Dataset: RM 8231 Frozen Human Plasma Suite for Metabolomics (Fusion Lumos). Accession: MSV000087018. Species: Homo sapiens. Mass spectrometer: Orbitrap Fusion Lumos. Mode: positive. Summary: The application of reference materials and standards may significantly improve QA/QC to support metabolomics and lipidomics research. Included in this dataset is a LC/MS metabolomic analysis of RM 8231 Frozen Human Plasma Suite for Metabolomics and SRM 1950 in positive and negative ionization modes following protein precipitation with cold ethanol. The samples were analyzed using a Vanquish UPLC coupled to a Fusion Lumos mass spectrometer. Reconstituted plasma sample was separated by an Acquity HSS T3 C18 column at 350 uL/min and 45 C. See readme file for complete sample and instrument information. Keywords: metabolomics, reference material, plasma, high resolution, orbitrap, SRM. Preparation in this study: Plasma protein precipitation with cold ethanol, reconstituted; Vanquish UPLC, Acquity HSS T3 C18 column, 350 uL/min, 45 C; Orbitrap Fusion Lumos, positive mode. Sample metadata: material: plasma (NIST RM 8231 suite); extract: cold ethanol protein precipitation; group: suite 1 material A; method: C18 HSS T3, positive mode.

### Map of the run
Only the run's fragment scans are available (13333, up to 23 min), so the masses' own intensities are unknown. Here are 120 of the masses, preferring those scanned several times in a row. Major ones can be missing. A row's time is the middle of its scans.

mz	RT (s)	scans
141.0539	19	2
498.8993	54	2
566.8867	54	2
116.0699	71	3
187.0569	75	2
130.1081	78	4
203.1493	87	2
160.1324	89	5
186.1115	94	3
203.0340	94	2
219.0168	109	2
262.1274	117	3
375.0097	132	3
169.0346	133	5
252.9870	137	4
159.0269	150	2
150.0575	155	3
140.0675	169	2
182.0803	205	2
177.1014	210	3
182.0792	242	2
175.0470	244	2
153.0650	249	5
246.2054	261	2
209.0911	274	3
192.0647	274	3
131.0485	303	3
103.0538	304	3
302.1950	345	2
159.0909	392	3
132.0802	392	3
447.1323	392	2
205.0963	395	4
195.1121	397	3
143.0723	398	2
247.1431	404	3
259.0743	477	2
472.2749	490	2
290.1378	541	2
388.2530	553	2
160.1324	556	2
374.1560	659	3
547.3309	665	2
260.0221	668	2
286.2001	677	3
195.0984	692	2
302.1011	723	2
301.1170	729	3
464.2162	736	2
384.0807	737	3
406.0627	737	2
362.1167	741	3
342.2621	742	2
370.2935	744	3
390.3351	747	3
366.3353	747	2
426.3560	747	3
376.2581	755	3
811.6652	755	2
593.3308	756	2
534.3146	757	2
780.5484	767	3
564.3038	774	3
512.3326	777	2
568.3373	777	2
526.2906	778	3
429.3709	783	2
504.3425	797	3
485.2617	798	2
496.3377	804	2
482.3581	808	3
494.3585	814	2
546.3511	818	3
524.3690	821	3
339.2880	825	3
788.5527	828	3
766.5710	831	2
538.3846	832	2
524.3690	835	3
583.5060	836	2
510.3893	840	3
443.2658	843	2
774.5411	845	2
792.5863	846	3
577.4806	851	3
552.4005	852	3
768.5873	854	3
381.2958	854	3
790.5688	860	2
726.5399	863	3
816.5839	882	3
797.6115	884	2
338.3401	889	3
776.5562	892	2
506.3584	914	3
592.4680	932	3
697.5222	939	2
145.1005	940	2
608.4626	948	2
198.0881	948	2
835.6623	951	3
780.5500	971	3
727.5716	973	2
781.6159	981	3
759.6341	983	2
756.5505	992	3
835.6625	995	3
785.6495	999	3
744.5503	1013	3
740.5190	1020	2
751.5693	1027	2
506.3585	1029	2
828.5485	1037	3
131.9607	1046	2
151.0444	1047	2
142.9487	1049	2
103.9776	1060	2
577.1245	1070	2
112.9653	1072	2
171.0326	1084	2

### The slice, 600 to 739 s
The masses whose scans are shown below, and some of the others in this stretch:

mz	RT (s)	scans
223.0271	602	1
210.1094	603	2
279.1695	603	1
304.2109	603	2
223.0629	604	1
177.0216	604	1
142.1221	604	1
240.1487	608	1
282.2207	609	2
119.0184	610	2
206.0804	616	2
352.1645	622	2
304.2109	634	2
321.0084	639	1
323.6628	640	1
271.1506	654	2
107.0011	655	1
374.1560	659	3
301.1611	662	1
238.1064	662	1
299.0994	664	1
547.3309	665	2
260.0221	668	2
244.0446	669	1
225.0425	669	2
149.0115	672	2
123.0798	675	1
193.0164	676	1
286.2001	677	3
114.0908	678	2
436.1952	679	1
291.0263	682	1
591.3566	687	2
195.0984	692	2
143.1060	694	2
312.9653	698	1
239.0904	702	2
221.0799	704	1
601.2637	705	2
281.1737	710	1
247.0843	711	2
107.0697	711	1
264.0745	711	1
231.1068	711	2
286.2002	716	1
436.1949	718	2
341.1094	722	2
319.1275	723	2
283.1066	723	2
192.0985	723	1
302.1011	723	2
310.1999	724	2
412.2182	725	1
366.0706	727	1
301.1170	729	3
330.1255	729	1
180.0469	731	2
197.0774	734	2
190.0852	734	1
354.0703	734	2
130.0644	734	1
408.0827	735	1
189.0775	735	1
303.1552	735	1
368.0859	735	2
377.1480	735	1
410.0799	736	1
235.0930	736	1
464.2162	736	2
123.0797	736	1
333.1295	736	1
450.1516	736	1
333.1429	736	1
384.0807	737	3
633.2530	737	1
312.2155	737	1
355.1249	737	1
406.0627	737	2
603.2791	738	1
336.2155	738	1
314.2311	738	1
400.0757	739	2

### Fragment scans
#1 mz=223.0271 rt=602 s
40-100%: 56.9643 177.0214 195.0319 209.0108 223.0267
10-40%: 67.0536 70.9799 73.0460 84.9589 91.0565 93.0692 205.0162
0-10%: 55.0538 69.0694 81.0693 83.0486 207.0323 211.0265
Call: Probably not a sample metabolite as such: calcium adduct ion, CaC9H11O4+. (p = 0.52)

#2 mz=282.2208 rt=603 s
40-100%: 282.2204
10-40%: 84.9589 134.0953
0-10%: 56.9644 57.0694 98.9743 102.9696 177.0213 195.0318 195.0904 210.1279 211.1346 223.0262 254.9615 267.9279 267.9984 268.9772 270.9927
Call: The ion is C20H28N+.

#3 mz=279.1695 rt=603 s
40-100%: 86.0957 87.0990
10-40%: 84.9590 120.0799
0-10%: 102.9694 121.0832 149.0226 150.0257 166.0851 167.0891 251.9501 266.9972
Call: Tentatively H-Leu-Phe-OH, CC(C)CC(N)C(=O)NC(Cc1ccccc1)C(=O)O or a related isomer (C15H22N2O3, [M+H]+). (p = 0.66).
Peak assignments:
86.0957 = C5H12N+
120.0799 = C8H10N+
166.0851 = C9H12NO2+
Ranked candidates for C15H22N2O3 [M+H]+:
H-Leu-Phe-OH, CC(C)CC(N)C(=O)NC(Cc1ccccc1)C(=O)O, p=0.37
H-Ile-Phe, CCC(C)C(N)C(=O)NC(Cc1ccccc1)C(=O)O, p=0.05
none of these, p=0.58

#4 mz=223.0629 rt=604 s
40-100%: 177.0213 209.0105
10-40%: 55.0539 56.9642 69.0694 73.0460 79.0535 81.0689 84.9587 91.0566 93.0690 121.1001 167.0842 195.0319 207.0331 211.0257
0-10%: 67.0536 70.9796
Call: Precursor loses C2H4 to 195.0319, C2H6O to 177.0213. By mass alone: 93.0690 C7H9+, 81.0689 C6H9+, 79.0535 C6H7+, 69.0694 C5H9+, 67.0536 C5H7+, 55.0539 C4H7+. No confident formula. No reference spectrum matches.

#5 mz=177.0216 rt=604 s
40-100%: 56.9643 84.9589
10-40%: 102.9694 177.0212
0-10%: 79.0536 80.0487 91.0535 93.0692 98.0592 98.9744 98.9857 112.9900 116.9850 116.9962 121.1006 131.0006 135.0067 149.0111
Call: Probably not a sample metabolite as such: calcium adduct ion, CaC8H9O2+. (p = 0.73)

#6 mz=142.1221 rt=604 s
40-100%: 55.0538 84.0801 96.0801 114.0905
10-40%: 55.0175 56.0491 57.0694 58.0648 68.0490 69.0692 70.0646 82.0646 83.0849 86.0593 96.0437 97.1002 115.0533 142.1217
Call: Likely formula C8H15NO ([M+H]+, ion C8H16NO+). (p = 0.73).
Peak assignments:
55.0175 = C3H3O+ (C5H13N lost)
55.0538 = C4H7+ (C4H9NO lost)
56.0491 = C3H6N+ (C5H10O lost)
57.0694 = C4H9+ (C4H7NO lost)
58.0648 = C3H8N+ (C5H8O lost)
68.0490 = C4H6N+ (C4H10O lost)
69.0692 = C5H9+ (C3H7NO lost)
70.0646 = C4H8N+ (C4H8O lost)
82.0646 = C5H8N+ (C3H8O lost)
83.0849 = C6H11+ (C2H5NO lost)
84.0801 = C5H10N+ (C3H6O lost)
86.0593 = C4H8NO+ (C4H8 lost)
96.0801 = C6H10N+ (C2H6O lost)
97.1002 = C7H13+ (CH3NO lost)
114.0905 = C6H12NO+ (C2H4 lost)
142.1217 = precursor
Ranked candidates for C8H17NO2 [M+H-H2O]+:
Pregabalin, CC(C)CC(CN)CC(=O)O, p=0.11
none of these, p=0.89

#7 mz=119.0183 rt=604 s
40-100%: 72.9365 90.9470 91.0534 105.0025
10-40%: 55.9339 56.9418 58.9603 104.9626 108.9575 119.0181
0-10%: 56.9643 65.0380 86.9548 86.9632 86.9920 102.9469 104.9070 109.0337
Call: Probably not a sample metabolite as such: magnesium adduct ion, MgC2H7O4+. (p = 0.87)

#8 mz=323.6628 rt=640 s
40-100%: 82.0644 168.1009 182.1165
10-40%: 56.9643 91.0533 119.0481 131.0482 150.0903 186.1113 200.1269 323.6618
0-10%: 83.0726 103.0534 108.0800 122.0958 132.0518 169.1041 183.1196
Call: By mass alone: 122.0958 C8H12N+, 108.0800 C7H10N+, 103.0534 C8H7+, 91.0533 C7H7+, 82.0644 C5H8N+. No confident formula. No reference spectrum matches.

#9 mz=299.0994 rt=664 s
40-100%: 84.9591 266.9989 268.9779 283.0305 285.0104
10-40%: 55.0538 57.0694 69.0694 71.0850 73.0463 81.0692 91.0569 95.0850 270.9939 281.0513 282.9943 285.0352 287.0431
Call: By mass alone: 95.0850 C7H11+, 81.0692 C6H9+, 71.0850 C5H11+, 69.0694 C5H9+, 57.0694 C4H9+, 55.0538 C4H7+. No confident formula. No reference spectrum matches.

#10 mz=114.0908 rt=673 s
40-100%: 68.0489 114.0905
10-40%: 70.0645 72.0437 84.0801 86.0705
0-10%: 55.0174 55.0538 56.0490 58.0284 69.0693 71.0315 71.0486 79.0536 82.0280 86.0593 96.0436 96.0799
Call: Likely formula C6H11NO ([M+H]+, ion C6H12NO+). (p = 0.72).
Peak assignments:
55.0174 = C3H3O+ (C3H9N lost)
55.0538 = C4H7+ (C2H5NO lost)
56.0490 = C3H6N+ (C3H6O lost)
58.0284 = C2H4NO+ (C4H8 lost)
68.0489 = C4H6N+ (C2H6O lost)
69.0693 = C5H9+ (CH3NO lost)
70.0645 = C4H8N+ (C2H4O lost)
71.0486 = C4H7O+ (C2H5N lost)
72.0437 = C3H6NO+ (C3H6 lost)
79.0536 = C6H7+ (H2O + NH3 lost)
84.0801 = C5H10N+ (CH2O lost)
86.0593 = C4H8NO+ (C2H4 lost)
96.0799 = C6H10N+ (H2O lost)
114.0905 = precursor
Ranked candidates for C6H11NO [M+H]+:
Caprolactam, OC1=NCCCCC1, p=0.33
2-imino-4-methylpentanal, CC(C)CC(=N)C=O, p=0.05
2-iminohexanal, CCCCC(=N)C=O, p=0.05
none of these, p=0.57

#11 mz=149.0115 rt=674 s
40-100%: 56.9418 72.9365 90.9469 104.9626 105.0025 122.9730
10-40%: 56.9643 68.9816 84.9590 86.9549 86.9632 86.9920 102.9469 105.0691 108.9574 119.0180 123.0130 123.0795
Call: Likely inorganic or metal-containing ion. (p = 0.80)

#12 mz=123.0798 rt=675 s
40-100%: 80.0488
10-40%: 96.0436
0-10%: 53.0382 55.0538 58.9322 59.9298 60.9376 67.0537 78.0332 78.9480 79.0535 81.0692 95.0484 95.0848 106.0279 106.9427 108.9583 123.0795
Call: Tentative composition C8H11O+. Another ion of the same compound would help confirm this. Some main peaks are unassigned, so the spectrum may be mixed.

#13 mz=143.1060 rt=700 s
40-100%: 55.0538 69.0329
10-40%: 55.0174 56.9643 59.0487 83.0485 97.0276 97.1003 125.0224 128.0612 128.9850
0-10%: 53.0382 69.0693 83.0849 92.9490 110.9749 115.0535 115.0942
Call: Likely formula C8H14O2 ([M+H]+, ion C8H15O2+). (p = 0.80).
Peak assignments:
53.0382 = C4H5+ (C4H10O2 lost)
55.0174 = C3H3O+ (C5H12O lost)
55.0538 = C4H7+ (C4H8O2 lost)
59.0487 = C3H7O+ (C5H8O lost)
69.0329 = C4H5O+ (C4H10O lost)
69.0693 = C5H9+ (C3H6O2 lost)
83.0485 = C5H7O+ (C3H8O lost)
83.0849 = C6H11+ (C2H4O2 lost)
97.1003 = C7H13+ (CH2O2 lost)

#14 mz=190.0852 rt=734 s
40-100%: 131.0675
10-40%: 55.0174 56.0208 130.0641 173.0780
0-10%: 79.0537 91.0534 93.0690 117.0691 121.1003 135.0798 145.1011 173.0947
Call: The ion is C11H12NO2+. May be an in-source fragment. Some main peaks are unassigned, so the spectrum may be mixed.

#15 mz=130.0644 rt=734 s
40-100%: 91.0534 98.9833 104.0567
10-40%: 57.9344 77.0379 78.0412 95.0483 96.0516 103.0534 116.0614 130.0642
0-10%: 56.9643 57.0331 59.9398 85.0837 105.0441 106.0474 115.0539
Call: The ion is C9H8N+. This scan alone may not settle the call. Some main peaks are unassigned, so the spectrum may be mixed.

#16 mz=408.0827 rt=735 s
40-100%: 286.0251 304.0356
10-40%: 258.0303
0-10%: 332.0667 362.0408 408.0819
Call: Tentatively CCOC(=O)c1c(COCC(=O)O)nc(C)c(C(=O)O)c1-c1ccccc1Cl (C19H18ClNO7, [M+H]+). (p = 0.70). Class: Benzene and substituted derivatives.
Peak assignments:
258.0303 = C14H9ClNO2+
286.0251 = C15H9ClNO3+
304.0356 = C15H11ClNO4+
332.0667 = C17H15ClNO4+ (C2H4O3 lost)
362.0408 = C17H13ClNO6+ (C2H6O lost)
408.0819 = precursor
Ranked candidates for C19H18ClNO7 [M+H]+:
CCOC(=O)c1c(COCC(=O)O)nc(C)c(C(=O)O)c1-c1ccccc1Cl, p=0.70
CCOC(=O)c1c(C)nc(CO)c(C(=O)OCC(=O)O)c1-c1ccccc1Cl (in silico), p=0.03
none of these, p=0.27

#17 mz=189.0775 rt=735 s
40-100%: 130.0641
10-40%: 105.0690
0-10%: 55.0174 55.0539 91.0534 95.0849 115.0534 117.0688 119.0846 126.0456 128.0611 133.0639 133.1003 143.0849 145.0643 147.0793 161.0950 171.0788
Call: By mass alone: 130.0641 C9H8N+, 119.0846 C9H11+. No confident formula. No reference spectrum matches.

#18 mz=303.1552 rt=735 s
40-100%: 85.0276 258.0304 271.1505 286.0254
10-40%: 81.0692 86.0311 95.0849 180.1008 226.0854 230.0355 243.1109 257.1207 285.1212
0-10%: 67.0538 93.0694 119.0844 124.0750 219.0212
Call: The ion is C16H24NaO4+. This scan alone may not settle the call. Some main peaks are unassigned, so the spectrum may be mixed.

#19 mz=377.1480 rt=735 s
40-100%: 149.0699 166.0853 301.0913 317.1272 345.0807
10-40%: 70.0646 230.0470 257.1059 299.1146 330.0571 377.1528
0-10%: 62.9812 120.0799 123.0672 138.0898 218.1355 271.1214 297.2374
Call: Precursor loses C2H4O2 to 317.1272. By mass alone: 166.0853 C9H12NO2+, 120.0799 C8H10N+, 70.0646 C4H8N+. No confident formula. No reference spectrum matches.

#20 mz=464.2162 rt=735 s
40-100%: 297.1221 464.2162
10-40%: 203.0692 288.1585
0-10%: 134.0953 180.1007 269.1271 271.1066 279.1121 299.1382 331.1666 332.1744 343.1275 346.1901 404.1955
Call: Likely formula C26H29N3O5 ([M+H]+, ion C26H30N3O5+). (p = 0.76).
Peak assignments:
203.0692 = C12H11O3+
269.1271 = C16H17N2O2+
297.1221 = C17H17N2O3+
464.2162 = precursor

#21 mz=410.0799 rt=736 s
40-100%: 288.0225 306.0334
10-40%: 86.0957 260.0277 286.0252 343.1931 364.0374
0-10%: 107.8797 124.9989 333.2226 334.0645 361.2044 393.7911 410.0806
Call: Tentative composition C19H19ClNO7+. The selected precursor is its M+2 isotope peak.

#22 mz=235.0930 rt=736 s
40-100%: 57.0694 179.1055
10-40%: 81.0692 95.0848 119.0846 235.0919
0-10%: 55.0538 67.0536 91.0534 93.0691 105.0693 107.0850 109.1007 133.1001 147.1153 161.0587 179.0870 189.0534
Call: Tentative composition C11H16NaO4+. (p = 0.54).
Peak assignments:
55.0538 = C4H7+
57.0694 = C4H9+
67.0536 = C5H7+
81.0692 = C6H9+
91.0534 = C7H7+
93.0691 = C7H9+
95.0848 = C7H11+
105.0693 = C8H9+
107.0850 = C8H11+
109.1007 = C8H13+
119.0846 = C9H11+
133.1001 = C10H13+
161.0587 = C10H9O2+
235.0919 = precursor

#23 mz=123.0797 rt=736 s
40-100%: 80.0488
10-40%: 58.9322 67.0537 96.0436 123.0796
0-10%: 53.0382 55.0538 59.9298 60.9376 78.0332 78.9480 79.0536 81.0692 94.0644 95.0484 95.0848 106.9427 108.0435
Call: The ion is C8H11O+. This scan alone may not settle the call.

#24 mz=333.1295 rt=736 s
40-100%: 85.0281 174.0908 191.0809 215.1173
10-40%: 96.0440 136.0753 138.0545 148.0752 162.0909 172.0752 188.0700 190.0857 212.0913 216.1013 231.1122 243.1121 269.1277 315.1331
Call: Probably not a sample metabolite as such: calcium adduct ion, CaC10H26N2O6Na+. (p = 0.55)

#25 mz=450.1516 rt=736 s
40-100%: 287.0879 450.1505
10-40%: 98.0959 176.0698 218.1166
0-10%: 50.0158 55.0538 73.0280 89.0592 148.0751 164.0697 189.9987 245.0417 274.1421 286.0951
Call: By mass alone: 98.0959 C6H12N+. No confident formula. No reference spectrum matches.

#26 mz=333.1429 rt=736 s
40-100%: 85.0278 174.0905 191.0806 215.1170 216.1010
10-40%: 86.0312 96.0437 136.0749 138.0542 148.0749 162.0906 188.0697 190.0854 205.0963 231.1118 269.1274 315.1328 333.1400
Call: Likely formula C17H20N2O5 ([M+H]+, ion C17H21N2O5+). (p = 0.87).
Peak assignments:
85.0278 = C4H5O2+
96.0437 = C5H6NO+
136.0749 = C8H10NO+
138.0542 = C7H8NO2+
148.0749 = C9H10NO+
162.0906 = C10H12NO+
174.0905 = C11H12NO+
188.0697 = C11H10NO2+
190.0854 = C11H12NO2+
191.0806 = C10H11N2O2+
205.0963 = C11H13N2O2+
215.1170 = C13H15N2O+
216.1010 = C13H14NO2+
231.1118 = C13H15N2O2+
333.1400 = precursor

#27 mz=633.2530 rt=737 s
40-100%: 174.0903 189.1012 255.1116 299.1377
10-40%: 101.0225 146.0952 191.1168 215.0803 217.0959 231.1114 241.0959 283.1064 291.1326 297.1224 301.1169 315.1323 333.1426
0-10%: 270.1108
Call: Tentative composition C33H37N4O9+. This spectrum alone may not be enough to confirm it. (p = 0.72).
Peak assignments:
101.0225 = C4H5O3+
146.0952 = C10H12N+
174.0903 = C11H12NO+
189.1012 = C11H13N2O+
191.1168 = C11H15N2O+
215.0803 = C12H11N2O2+
217.0959 = C12H13N2O2+
231.1114 = C13H15N2O2+
241.0959 = C14H13N2O2+
255.1116 = C15H15N2O2+
270.1108 = C16H16NO3+
283.1064 = C16H15N2O3+
291.1326 = C15H19N2O4+
299.1377 = C17H19N2O3+
301.1169 = C16H17N2O4+
315.1323 = C17H19N2O4+
333.1426 = C17H21N2O5+

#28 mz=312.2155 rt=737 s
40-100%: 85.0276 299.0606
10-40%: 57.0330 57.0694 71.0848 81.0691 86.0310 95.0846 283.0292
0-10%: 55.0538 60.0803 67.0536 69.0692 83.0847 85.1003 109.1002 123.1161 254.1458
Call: [M+H]+ of CAR 10:2, C17H29NO4 (rule-based lipid annotation).
Peak assignments:
55.0538 = C4H7+
57.0330 = C3H5O+
57.0694 = C4H9+
60.0803 = C3H10N+
67.0536 = C5H7+
69.0692 = C5H9+
71.0848 = C5H11+
81.0691 = C6H9+
83.0847 = C6H11+
85.0276 = C4H5O2+
85.1003 = C6H13+
95.0846 = C7H11+
109.1002 = C8H13+
123.1161 = C9H15+

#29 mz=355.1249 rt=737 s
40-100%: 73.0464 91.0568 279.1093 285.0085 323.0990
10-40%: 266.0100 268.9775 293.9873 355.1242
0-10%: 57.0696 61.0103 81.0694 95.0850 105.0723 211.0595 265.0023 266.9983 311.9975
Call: Appears at about the same time as scan 26, and together they fit one molecule, C17H20N2O5, as [M+H]+ there and [M+Na]+ here. So this ion is probably C17H20N2NaO5+.

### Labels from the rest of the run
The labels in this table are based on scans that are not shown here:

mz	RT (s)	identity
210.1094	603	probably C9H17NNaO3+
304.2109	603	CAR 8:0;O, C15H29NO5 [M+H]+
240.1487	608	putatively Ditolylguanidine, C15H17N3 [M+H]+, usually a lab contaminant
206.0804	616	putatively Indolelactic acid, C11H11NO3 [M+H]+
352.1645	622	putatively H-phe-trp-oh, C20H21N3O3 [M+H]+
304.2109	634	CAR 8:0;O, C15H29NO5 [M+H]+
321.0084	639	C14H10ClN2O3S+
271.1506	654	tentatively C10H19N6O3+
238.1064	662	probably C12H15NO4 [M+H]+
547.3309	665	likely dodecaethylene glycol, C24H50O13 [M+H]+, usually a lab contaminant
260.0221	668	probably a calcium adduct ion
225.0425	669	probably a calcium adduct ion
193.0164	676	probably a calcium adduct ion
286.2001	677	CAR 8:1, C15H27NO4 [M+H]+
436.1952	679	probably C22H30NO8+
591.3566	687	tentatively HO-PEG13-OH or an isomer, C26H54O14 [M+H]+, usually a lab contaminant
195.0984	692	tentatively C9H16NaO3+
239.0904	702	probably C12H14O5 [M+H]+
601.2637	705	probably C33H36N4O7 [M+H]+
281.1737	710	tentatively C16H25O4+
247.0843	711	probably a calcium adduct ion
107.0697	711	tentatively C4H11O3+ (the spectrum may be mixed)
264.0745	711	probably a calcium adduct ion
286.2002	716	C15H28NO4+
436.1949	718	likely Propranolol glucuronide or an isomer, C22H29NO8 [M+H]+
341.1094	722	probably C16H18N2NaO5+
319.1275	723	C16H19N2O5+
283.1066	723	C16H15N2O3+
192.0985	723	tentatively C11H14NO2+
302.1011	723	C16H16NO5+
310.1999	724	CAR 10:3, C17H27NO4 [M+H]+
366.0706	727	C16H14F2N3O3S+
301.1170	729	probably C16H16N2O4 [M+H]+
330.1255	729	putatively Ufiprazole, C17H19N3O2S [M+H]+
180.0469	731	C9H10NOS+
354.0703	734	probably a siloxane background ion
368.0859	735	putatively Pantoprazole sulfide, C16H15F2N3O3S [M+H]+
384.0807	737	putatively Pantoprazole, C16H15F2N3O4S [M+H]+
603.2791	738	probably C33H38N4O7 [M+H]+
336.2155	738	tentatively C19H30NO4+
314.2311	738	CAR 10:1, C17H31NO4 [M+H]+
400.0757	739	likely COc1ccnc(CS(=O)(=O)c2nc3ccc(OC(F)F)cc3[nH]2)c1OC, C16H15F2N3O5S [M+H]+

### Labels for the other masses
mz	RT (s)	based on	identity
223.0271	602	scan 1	probably a calcium adduct ion
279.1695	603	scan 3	tentatively H-Leu-Phe-OH or an isomer, C15H22N2O3 [M+H]+
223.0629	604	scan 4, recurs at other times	unknown (perhaps background, or a peak's tail)
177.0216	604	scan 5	probably a calcium adduct ion
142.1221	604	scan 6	probably C8H15NO [M+H]+
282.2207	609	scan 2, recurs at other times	probably C20H28N+ (perhaps background, or a peak's tail)
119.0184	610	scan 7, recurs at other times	probably a magnesium adduct ion (perhaps background, or a peak's tail)
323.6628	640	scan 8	unknown
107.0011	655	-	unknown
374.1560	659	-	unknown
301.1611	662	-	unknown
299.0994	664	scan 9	unknown
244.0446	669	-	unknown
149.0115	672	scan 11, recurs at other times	probably an inorganic or metal-containing ion (perhaps background, or a peak's tail)
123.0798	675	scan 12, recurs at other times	tentatively C8H11O+ (the spectrum may be mixed) (perhaps background, or a peak's tail)
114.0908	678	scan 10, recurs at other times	probably C6H11NO [M+H]+ (perhaps background, or a peak's tail)
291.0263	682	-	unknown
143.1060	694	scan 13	probably C8H14O2 [M+H]+
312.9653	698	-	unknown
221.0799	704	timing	probably [M+H-H2O]+ of the molecule that gives 239.0904 (C12H14O5)
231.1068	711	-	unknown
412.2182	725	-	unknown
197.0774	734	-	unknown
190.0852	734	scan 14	probably C11H12NO2+ (the spectrum may be mixed)
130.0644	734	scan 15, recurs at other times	probably C9H8N+ (the spectrum may be mixed) (perhaps background, or a peak's tail)
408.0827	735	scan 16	tentatively CCOC(=O)c1c(COCC(=O)O)nc(C)c(C(=O)O)c1-c1ccccc1Cl, C19H18ClNO7 [M+H]+
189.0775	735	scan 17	unknown
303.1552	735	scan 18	probably C16H24NaO4+ (the spectrum may be mixed)
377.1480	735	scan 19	unknown
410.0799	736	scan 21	perhaps an isotope peak of C19H19ClNO7+
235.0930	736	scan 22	tentatively C11H16NaO4+
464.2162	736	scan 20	probably C26H29N3O5 [M+H]+
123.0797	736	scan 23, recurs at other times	probably C8H11O+ (perhaps background, or a peak's tail)
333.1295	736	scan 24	probably a calcium adduct ion
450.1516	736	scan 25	unknown
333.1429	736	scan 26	probably C17H20N2O5 [M+H]+
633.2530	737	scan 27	tentatively C33H37N4O9+
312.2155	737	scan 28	CAR 10:2, C17H29NO4 [M+H]+
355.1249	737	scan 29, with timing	probably [M+Na]+ of the molecule that gives 333.1429 (C17H20N2O5)
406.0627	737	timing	probably [M+Na]+ of the molecule that gives 384.0807 (putatively Pantoprazole)

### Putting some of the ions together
- At 702 s, 2 masses probably come from one molecule, C12H14O5: 239.0904 [M+H]+ and 221.0799 [M+H-H2O]+.
- At 736 s, 2 masses probably come from one molecule, C17H20N2O5: 333.1429 [M+H]+ and 355.1249 [M+Na]+.
- At 737 s, 2 masses probably come from one molecule, putatively Pantoprazole (C16H15F2N3O4S): 384.0807 [M+H]+ and 406.0627 [M+Na]+.